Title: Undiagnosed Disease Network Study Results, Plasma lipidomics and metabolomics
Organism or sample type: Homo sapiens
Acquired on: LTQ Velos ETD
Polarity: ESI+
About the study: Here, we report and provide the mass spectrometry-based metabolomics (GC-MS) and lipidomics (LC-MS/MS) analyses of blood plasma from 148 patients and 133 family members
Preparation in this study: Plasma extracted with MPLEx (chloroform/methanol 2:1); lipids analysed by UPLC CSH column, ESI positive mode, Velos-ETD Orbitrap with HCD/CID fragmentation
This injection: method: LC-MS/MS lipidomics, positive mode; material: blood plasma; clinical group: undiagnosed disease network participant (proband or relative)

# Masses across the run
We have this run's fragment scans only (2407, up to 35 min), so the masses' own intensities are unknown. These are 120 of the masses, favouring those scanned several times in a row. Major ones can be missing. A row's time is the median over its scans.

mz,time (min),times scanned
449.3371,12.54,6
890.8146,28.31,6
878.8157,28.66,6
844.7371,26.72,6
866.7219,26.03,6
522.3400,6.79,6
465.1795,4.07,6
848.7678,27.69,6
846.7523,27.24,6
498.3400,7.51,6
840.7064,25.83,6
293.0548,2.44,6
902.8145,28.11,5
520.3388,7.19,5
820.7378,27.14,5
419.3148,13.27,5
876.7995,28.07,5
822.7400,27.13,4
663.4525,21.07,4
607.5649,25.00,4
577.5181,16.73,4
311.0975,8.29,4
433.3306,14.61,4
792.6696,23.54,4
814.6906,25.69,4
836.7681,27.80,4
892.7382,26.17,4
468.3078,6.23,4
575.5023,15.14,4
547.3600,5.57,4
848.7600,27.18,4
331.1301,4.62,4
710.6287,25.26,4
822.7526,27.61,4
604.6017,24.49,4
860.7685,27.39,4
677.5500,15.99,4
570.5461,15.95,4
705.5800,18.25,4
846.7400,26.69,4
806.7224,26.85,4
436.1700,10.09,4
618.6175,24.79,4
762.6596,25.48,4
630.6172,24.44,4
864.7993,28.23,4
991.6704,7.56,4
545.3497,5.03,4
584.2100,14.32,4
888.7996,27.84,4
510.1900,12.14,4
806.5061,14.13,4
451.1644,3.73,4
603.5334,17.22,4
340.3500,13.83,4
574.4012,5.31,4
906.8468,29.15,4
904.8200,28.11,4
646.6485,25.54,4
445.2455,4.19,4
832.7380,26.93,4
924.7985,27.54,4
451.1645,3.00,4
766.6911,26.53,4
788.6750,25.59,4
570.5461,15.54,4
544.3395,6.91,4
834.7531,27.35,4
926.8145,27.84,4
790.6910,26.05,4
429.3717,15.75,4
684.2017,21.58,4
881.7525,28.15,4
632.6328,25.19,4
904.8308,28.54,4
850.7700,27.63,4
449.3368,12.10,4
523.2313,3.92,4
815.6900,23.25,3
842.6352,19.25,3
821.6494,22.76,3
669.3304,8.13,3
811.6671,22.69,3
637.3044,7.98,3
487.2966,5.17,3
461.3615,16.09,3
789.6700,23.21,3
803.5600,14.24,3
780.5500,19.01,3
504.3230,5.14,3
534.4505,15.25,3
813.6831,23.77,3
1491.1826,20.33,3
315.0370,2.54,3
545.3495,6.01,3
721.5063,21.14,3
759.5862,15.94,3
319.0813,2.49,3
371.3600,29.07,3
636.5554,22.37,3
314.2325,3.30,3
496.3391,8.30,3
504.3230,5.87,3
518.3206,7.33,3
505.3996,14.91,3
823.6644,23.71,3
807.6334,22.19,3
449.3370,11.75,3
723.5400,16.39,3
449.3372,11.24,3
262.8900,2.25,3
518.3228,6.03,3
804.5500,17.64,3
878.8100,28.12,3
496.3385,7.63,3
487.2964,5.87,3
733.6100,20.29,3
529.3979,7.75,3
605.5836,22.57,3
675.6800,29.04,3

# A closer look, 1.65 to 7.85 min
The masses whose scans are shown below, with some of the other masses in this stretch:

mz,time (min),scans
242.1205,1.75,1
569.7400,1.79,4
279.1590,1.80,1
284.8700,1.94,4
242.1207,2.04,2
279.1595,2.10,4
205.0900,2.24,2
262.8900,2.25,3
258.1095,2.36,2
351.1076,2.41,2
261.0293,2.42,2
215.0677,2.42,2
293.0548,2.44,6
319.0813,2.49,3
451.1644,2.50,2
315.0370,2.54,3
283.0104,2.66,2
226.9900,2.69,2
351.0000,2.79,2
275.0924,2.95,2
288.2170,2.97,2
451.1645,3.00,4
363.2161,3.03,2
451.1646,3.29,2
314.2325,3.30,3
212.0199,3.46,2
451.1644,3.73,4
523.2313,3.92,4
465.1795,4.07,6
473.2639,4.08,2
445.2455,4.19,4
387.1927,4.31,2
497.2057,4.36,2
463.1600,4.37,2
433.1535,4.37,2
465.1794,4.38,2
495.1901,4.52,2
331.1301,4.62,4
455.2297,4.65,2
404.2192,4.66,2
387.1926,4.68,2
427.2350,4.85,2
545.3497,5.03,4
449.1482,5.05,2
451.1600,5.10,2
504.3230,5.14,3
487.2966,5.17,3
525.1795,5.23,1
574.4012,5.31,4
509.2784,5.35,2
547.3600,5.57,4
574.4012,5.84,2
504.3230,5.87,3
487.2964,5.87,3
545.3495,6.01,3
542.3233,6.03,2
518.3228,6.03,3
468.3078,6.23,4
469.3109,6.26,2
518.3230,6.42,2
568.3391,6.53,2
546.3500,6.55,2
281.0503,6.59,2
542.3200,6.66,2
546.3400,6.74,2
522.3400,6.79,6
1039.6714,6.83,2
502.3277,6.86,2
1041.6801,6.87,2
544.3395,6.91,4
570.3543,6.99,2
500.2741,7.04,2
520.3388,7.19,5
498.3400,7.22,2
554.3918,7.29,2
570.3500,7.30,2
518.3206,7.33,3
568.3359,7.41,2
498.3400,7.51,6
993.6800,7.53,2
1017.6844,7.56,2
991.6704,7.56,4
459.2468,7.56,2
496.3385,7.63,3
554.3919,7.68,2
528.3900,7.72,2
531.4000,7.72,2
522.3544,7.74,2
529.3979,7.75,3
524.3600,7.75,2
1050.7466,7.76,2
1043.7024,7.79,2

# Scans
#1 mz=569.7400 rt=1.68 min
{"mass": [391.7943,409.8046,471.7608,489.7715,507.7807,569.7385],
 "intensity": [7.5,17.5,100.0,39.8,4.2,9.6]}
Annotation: Reads as inorganic or metal-containing ion.

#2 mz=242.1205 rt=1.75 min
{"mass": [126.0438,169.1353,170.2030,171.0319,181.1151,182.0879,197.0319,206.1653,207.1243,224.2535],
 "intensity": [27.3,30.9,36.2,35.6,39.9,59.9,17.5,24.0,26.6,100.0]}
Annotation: Tentative composition C12H20NO2S+. This scan alone may not settle the call. Some main peaks are unassigned, so the spectrum may be mixed.

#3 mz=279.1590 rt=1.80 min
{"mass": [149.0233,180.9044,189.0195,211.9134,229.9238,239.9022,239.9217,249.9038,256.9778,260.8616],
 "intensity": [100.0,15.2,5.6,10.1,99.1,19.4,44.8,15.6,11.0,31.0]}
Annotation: Likely Dibutyl phthalate, CCCCOC(=O)c1ccccc1C(=O)OCCCC or a close isomer (C16H22O4, [M+H]+).

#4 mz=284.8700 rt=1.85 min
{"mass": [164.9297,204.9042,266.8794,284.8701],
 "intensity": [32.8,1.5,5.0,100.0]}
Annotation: Reads as inorganic or metal-containing ion.

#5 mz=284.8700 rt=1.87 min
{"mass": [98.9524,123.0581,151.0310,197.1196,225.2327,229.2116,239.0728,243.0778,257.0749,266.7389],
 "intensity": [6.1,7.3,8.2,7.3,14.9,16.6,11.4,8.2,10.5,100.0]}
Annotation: Reads as inorganic or metal-containing ion. This scan alone may not settle the call.

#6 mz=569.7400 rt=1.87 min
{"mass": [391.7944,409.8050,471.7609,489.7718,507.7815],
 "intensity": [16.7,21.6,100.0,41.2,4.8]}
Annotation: Reads as inorganic or metal-containing ion.

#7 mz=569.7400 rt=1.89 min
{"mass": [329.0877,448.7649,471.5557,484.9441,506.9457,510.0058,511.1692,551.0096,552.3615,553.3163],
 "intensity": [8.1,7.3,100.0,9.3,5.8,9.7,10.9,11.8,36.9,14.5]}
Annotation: Reads as inorganic or metal-containing ion. This scan alone may not settle the call.

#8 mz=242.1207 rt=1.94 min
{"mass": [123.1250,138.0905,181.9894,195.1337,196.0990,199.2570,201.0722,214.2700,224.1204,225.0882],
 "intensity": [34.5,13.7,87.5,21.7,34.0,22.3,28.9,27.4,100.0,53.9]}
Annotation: Tentative composition C12H20NO2S+. This scan alone may not settle the call. Some main peaks are unassigned, so the spectrum may be mixed.

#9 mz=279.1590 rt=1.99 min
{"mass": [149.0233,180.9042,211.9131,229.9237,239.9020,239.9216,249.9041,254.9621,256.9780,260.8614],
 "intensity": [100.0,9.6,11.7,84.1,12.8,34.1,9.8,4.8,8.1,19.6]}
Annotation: Likely Dibutyl phthalate, CCCCOC(=O)c1ccccc1C(=O)OCCCC or a close isomer (C16H22O4, [M+H]+).

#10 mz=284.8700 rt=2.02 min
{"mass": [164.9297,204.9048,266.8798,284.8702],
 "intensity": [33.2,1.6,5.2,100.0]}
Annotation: Reads as inorganic or metal-containing ion.

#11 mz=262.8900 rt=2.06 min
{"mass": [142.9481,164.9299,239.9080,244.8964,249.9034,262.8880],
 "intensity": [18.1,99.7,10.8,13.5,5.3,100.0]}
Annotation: Reads as inorganic or metal-containing ion.

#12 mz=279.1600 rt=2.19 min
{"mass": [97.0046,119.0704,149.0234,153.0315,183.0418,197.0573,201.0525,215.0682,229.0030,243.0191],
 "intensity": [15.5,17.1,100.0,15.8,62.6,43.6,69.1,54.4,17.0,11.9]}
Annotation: Small ions: 119.0704 C5H11O3+.

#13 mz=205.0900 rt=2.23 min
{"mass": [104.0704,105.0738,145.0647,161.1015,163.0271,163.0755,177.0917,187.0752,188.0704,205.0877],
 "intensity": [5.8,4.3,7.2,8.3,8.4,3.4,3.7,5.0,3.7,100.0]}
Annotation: Losses from the precursor: CO2 to 161.1015.

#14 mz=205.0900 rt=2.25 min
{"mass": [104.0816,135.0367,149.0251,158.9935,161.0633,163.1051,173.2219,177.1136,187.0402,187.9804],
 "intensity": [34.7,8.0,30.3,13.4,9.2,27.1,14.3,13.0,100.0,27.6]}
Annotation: Small ions: 104.0816 C3H10N3O+.

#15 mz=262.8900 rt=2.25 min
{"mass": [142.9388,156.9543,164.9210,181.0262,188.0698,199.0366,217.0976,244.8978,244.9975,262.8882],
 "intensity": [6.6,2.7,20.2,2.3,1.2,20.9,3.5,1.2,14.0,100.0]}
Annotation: Reads as inorganic or metal-containing ion. This scan alone may not settle the call.

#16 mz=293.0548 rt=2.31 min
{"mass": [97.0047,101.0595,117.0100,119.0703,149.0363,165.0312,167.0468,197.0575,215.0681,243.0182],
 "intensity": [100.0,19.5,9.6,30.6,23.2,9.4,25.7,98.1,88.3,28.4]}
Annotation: Reads as inorganic or metal-containing ion. This scan alone may not settle the call.

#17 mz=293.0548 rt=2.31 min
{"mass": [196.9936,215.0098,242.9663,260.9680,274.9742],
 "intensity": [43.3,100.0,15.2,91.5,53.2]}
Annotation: Reads as inorganic or metal-containing ion. This scan alone may not settle the call.

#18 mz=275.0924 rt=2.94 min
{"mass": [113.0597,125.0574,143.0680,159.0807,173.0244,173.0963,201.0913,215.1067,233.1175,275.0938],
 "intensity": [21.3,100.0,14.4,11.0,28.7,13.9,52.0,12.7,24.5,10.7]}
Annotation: Losses from the precursor: C2H2O3 to 201.0913. Small ions: 113.0597 C6H9O2+.

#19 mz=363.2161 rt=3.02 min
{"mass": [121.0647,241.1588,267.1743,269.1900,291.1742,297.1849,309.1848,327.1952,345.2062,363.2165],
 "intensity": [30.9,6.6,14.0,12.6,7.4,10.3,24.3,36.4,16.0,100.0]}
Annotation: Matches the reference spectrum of Hydrocortisone. Formula C21H30O5, ion [M+H]+, structure CC12CCC(=O)C=C1CCC1C2C(O)CC2(C)C1CCC2(O)C(=O)CO. Belongs to Lipids and lipid-like molecules > Steroids and steroid derivatives.
Peak assignments:
121.0647: C8H9O+
241.1588: C17H21O+
267.1743: C19H23O+
269.1900: C19H25O+
291.1742: C21H23O+
297.1849: C20H25O2+
309.1848: C21H25O2+
327.1952: C21H27O3+
345.2062: C21H29O4+
363.2165: C21H31O5+ precursor

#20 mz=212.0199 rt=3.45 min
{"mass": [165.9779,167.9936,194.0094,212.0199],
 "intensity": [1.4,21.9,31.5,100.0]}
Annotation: [M+H]+ of C9H9NOS2, probably 2-(1,3-benzothiazol-2-ylsulfanyl)ethanol, OCCSc1nc2ccccc2s1. Class: Benzothiazoles.
Ranked candidates for C9H9NOS2 [M+H]+:
79% 2-(1,3-benzothiazol-2-ylsulfanyl)ethanol, OCCSc1nc2ccccc2s1
21% something else
Peak assignments:
165.9779: C7H4NS2+
167.9936: C7H6NS2+
194.0094: C9H8NS2+
212.0199: C9H10NOS2+ precursor

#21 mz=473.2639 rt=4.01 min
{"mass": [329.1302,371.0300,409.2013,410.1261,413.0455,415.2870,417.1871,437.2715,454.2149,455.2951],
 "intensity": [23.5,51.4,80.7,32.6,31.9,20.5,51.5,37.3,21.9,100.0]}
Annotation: Tentative composition C26H37N2O6+. Some main peaks are unassigned, so the spectrum may be mixed.

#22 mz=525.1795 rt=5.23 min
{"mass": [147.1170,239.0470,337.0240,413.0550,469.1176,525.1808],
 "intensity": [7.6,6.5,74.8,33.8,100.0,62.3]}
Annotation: Tentative composition C25H35O8P2+.
Ranked candidates for C25H34O8P2 [M+H]+:
13% CC(C)(C)c1ccc(OP2(=O)OCC3(COP(=O)(Oc4ccccc4)OC3)CO2)c(C(C)(C)C)c1 (in silico)
87% something else
Peak assignments:
147.1170: C11H15+
239.0470: C11H12O4P+
337.0240: C11H15O8P2+
413.0550: C17H19O8P2+
469.1176: C21H27O8P2+
525.1808: C25H35O8P2+ precursor

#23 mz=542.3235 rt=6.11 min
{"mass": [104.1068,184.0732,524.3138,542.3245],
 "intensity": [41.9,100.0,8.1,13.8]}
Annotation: Level 3: LPC 20:5 | C28H48NO7P | [M+H]+. Double-bond position and branching are not determined.
Peak assignments:
104.1068: C5H14NO+
184.0732: C5H15NO4P+
524.3138: C28H47NO6P+
542.3245: C28H49NO7P+ precursor

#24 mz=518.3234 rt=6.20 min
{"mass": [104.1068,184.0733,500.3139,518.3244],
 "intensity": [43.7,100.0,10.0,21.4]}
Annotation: lysophosphatidylcholine; LPC 18:3; C26H48NO7P; [M+H]+.
Peak assignments:
104.1068: C5H14NO+
184.0733: C5H15NO4P+
500.3139: C26H47NO6P+
518.3244: C26H49NO7P+ precursor

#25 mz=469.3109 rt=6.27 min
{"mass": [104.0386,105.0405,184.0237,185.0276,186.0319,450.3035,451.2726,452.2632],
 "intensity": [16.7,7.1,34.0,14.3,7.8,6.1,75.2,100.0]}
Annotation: Tentative composition C22H47NO7P+. The selected precursor is its M+1 isotope peak.

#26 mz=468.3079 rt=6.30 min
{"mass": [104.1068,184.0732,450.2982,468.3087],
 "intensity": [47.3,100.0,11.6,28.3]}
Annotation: lysophosphatidylcholine; LPC 14:0; C22H46NO7P; [M+H]+.
Peak assignments:
104.1068: C5H14NO+
184.0732: C5H15NO4P+
450.2982: C22H45NO6P+
468.3087: C22H47NO7P+ precursor

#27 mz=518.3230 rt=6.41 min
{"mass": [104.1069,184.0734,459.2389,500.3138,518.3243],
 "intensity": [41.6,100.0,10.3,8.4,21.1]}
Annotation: LPC 18:3, C26H48NO7P, [M+H]+; lysophosphatidylcholine by its class-specific fragments.
Peak assignments:
104.1069: C5H14NO+
184.0734: C5H15NO4P+
500.3138: C26H47NO6P+
518.3243: C26H49NO7P+ precursor

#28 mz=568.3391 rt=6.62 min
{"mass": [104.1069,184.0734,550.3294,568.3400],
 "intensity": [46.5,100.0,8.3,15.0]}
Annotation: Lipid: LPC 22:6 (C30H50NO7P, [M+H]+).
Peak assignments:
104.1069: C5H14NO+
184.0734: C5H15NO4P+
550.3294: C30H49NO6P+
568.3400: C30H51NO7P+ precursor

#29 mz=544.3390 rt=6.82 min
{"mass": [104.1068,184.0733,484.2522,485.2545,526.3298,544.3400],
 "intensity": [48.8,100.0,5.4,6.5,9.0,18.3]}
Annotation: [M+H]+ of LPC 20:4, C28H50NO7P (rule-based lipid annotation).
Peak assignments:
104.1068: C5H14NO+
184.0733: C5H15NO4P+
526.3298: C28H49NO6P+
544.3400: C28H51NO7P+ precursor

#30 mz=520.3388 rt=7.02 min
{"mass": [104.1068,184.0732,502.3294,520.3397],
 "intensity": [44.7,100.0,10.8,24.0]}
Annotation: LPC 18:2, C26H50NO7P, [M+H]+; lysophosphatidylcholine by its class-specific fragments.
Peak assignments:
104.1068: C5H14NO+
184.0732: C5H15NO4P+
502.3294: C26H49NO6P+
520.3397: C26H51NO7P+ precursor

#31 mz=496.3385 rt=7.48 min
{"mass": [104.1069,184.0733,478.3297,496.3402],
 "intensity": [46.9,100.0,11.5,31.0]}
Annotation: [M+H]+ of LPC 16:0, C24H50NO7P (rule-based lipid annotation).
Peak assignments:
104.1069: C5H14NO+
184.0733: C5H15NO4P+
478.3297: C24H49NO6P+
496.3402: C24H51NO7P+ precursor

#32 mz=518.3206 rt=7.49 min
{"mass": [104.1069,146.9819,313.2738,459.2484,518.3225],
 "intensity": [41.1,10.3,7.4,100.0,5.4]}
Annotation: Probably LPC 16:0, C24H50NO7P, as [M+Na]+.
Peak assignments:
104.1069: C5H14NO+
146.9819: C2H5NaO4P+
313.2738: C19H37O3+
459.2484: C21H41NaO7P+
518.3225: C24H50NNaO7P+ precursor

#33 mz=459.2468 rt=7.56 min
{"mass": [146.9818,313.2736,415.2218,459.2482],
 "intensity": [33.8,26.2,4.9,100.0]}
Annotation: Tentatively C=COP(=O)(O)OCC(O)COC(=O)CCCCCCCCCCCCCCC or a related isomer (C21H41O7P, [M+Na]+). Class: Glycerophospholipids.
Ranked candidates for C21H41O7P [M+Na]+:
25% C=COP(=O)(O)OCC(O)COC(=O)CCCCCCCCCCCCCCC
10% CCCCCCCCCCCCCCCC(=O)OCC(O)COP1(=O)OCCO1 (in silico)
65% something else
Peak assignments:
146.9818: C2H5NaO4P+
313.2736: C19H37O3+
415.2218: C19H37NaO6P+
459.2482: C21H41NaO7P+ precursor

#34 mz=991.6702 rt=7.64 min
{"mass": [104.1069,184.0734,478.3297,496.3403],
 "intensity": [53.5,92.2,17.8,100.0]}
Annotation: Comes out with scan 31, and the two masses fit one molecule, C24H50NO7P, as [M+H]+ there and [2M+H]+ here. The ion is then C48H101N2O14P2+.
Peak assignments:
104.1069: C5H14NO+
184.0734: C5H15NO4P+

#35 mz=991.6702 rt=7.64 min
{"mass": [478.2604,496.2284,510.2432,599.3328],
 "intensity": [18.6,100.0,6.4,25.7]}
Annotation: Elutes with scan 31, and the two masses fit one molecule, C24H50NO7P, as [M+H]+ there and [2M+H]+ here. So this ion is probably C48H101N2O14P2+.

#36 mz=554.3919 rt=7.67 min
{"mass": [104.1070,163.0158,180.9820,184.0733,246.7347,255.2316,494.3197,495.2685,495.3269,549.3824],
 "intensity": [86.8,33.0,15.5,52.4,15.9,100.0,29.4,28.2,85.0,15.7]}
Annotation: Tentative composition C26H57N3O7P+. This scan alone may not settle the call.
Peak assignments:
104.1070: C5H14NO+
163.0158: C5H8O4P+
184.0733: C5H15NO4P+
255.2316: C16H31O2+

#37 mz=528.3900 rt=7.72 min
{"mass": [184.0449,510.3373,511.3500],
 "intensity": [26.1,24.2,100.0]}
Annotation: Tentative composition C29H54NO7+. This scan alone may not settle the call.

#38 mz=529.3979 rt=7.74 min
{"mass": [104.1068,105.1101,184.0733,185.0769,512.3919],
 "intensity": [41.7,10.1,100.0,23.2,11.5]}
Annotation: Formula candidates: C25H58N2O7P+, score 0.09. Small ions: 104.1068 C5H14NO+.

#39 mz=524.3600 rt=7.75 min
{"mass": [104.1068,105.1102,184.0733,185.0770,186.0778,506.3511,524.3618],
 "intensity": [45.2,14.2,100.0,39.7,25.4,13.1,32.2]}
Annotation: Tentative composition C26H53NO7P+. The selected precursor is its M+2 isotope peak.

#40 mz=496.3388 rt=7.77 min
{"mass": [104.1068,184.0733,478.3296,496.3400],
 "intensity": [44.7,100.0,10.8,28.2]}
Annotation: Fragments are those of a lysophosphatidylcholine. Mass fits LPC 16:0, C24H50NO7P, as [M+H]+.
Peak assignments:
104.1068: C5H14NO+
184.0733: C5H15NO4P+
478.3296: C24H49NO6P+
496.3400: C24H51NO7P+ precursor

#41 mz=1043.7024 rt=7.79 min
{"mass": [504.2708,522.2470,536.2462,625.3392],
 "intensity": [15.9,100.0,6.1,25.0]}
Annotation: Composition C52H105N2O14P2+; not identified further. This scan alone may not settle the call. Some main peaks are unassigned, so the spectrum may be mixed.

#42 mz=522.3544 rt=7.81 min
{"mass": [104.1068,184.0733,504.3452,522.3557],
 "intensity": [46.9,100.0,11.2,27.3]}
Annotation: lysophosphatidylcholine; LPC 18:1; C26H52NO7P; [M+H]+.
Peak assignments:
104.1068: C5H14NO+
184.0733: C5H15NO4P+
504.3452: C26H51NO6P+
522.3557: C26H53NO7P+ precursor

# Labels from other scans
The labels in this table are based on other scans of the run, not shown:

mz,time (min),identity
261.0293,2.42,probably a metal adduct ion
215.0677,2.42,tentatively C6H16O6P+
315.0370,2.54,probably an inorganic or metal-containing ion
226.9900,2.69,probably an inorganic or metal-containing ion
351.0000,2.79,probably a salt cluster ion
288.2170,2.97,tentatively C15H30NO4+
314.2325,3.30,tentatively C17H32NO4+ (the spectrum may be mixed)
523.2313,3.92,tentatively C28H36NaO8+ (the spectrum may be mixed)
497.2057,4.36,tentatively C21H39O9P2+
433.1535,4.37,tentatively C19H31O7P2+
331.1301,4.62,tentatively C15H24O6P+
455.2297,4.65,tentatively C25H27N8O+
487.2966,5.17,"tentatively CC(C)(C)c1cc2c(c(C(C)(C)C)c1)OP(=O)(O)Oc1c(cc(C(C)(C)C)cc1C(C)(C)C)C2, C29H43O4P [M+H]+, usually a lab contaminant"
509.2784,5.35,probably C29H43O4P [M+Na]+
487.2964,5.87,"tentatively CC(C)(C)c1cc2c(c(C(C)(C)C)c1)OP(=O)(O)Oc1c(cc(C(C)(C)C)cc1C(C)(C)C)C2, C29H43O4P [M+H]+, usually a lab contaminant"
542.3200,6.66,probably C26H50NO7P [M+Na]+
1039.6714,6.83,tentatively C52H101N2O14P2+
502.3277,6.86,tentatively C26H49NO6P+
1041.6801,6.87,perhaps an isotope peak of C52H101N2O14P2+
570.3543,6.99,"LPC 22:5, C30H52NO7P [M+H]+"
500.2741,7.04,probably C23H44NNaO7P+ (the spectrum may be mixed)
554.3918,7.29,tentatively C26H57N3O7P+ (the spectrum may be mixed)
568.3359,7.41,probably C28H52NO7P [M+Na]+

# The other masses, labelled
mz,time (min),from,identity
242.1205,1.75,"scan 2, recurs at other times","tentatively C12H20NO2S+ (the spectrum may be mixed) (perhaps background, or a peak's tail)"
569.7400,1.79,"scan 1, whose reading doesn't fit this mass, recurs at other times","unknown (perhaps background, or a peak's tail)"
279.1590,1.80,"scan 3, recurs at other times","likely Dibutyl phthalate or an isomer, C16H22O4 [M+H]+, usually a lab contaminant (perhaps background, or a peak's tail)"
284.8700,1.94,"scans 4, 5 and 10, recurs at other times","probably an inorganic or metal-containing ion (perhaps background, or a peak's tail)"
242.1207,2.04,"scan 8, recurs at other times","tentatively C12H20NO2S+ (the spectrum may be mixed) (perhaps background, or a peak's tail)"
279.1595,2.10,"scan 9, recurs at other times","likely Dibutyl phthalate or an isomer, C16H22O4 [M+H]+, usually a lab contaminant (perhaps background, or a peak's tail)"
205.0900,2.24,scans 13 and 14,unknown
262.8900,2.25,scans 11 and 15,probably an inorganic or metal-containing ion
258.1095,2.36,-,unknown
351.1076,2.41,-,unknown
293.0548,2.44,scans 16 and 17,probably an inorganic or metal-containing ion
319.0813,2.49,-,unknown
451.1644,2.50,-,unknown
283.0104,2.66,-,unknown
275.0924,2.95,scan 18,unknown
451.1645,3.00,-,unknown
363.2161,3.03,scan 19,"putatively Hydrocortisone, C21H30O5 [M+H]+"
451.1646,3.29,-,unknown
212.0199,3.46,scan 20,"likely 2-(1,3-benzothiazol-2-ylsulfanyl)ethanol, C9H9NOS2 [M+H]+, usually a lab contaminant"
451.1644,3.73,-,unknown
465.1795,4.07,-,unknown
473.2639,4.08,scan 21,tentatively C26H37N2O6+ (the spectrum may be mixed)
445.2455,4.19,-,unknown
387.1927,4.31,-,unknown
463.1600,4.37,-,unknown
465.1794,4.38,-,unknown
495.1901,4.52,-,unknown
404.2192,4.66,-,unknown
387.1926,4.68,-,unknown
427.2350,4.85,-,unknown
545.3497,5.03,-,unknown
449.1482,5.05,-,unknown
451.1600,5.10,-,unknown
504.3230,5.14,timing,"probably [M+NH4]+ of the molecule that gives 487.2966 (C29H43O4P), usually a lab contaminant"
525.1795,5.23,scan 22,tentatively C25H35O8P2+
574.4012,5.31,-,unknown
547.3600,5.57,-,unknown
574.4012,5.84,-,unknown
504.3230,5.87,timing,"probably [M+NH4]+ of the molecule that gives 487.2964 (C29H43O4P), usually a lab contaminant"
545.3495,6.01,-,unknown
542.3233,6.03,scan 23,"LPC 20:5, C28H48NO7P [M+H]+"
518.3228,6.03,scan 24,"LPC 18:3, C26H48NO7P [M+H]+"
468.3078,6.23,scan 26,"LPC 14:0, C22H46NO7P [M+H]+"
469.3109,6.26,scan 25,perhaps an isotope peak of C22H47NO7P+
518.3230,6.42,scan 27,"LPC 18:3, C26H48NO7P [M+H]+"
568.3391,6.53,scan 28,"LPC 22:6, C30H50NO7P [M+H]+"
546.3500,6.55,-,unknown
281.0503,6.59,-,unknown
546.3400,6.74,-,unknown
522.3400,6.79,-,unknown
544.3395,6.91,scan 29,"LPC 20:4, C28H50NO7P [M+H]+"
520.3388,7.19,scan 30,"LPC 18:2, C26H50NO7P [M+H]+"
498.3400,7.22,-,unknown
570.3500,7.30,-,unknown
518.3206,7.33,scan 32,"likely LPC 16:0, C24H50NO7P [M+Na]+"
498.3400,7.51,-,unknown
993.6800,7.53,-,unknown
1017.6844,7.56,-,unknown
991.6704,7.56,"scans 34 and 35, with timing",probably [2M+H]+ of the molecule that gives 496.3385 (LPC 16:0)
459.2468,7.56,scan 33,"tentatively C=COP(=O)(O)OCC(O)COC(=O)CCCCCCCCCCCCCCC or an isomer, C21H41O7P [M+Na]+"
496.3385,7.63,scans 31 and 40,"LPC 16:0, C24H50NO7P [M+H]+"
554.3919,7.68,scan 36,tentatively C26H57N3O7P+
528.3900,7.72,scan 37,tentatively C29H54NO7+
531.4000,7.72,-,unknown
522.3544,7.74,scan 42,"LPC 18:1, C26H52NO7P [M+H]+"
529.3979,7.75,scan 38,unknown
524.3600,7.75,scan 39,perhaps an isotope peak of C26H53NO7P+
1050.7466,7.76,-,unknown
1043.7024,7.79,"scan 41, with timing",probably [2M+H]+ of the molecule that gives 522.3544 (LPC 18:1)

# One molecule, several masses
- At 5.17 min, 2 masses probably come from one molecule, tentatively CC(C)(C)c1cc2c(c(C(C)(C)C)c1)OP(=O)(O)Oc1c(cc(C(C)(C)C)cc1C(C)(C)C)C2 (C29H43O4P), usually a lab contaminant: 487.2966 [M+H]+ and 504.3230 [M+NH4]+.
- At 5.87 min, 2 masses probably come from one molecule, tentatively CC(C)(C)c1cc2c(c(C(C)(C)C)c1)OP(=O)(O)Oc1c(cc(C(C)(C)C)cc1C(C)(C)C)C2 (C29H43O4P), usually a lab contaminant: 487.2964 [M+H]+ and 504.3230 [M+NH4]+.
- At 7.63 min, 2 masses probably come from one molecule, LPC 16:0 (C24H50NO7P): 496.3385 [M+H]+ and 991.6704 [2M+H]+.
- At 7.74 min, 2 masses probably come from one molecule, LPC 18:1 (C26H52NO7P): 522.3544 [M+H]+ and 1043.7024 [2M+H]+.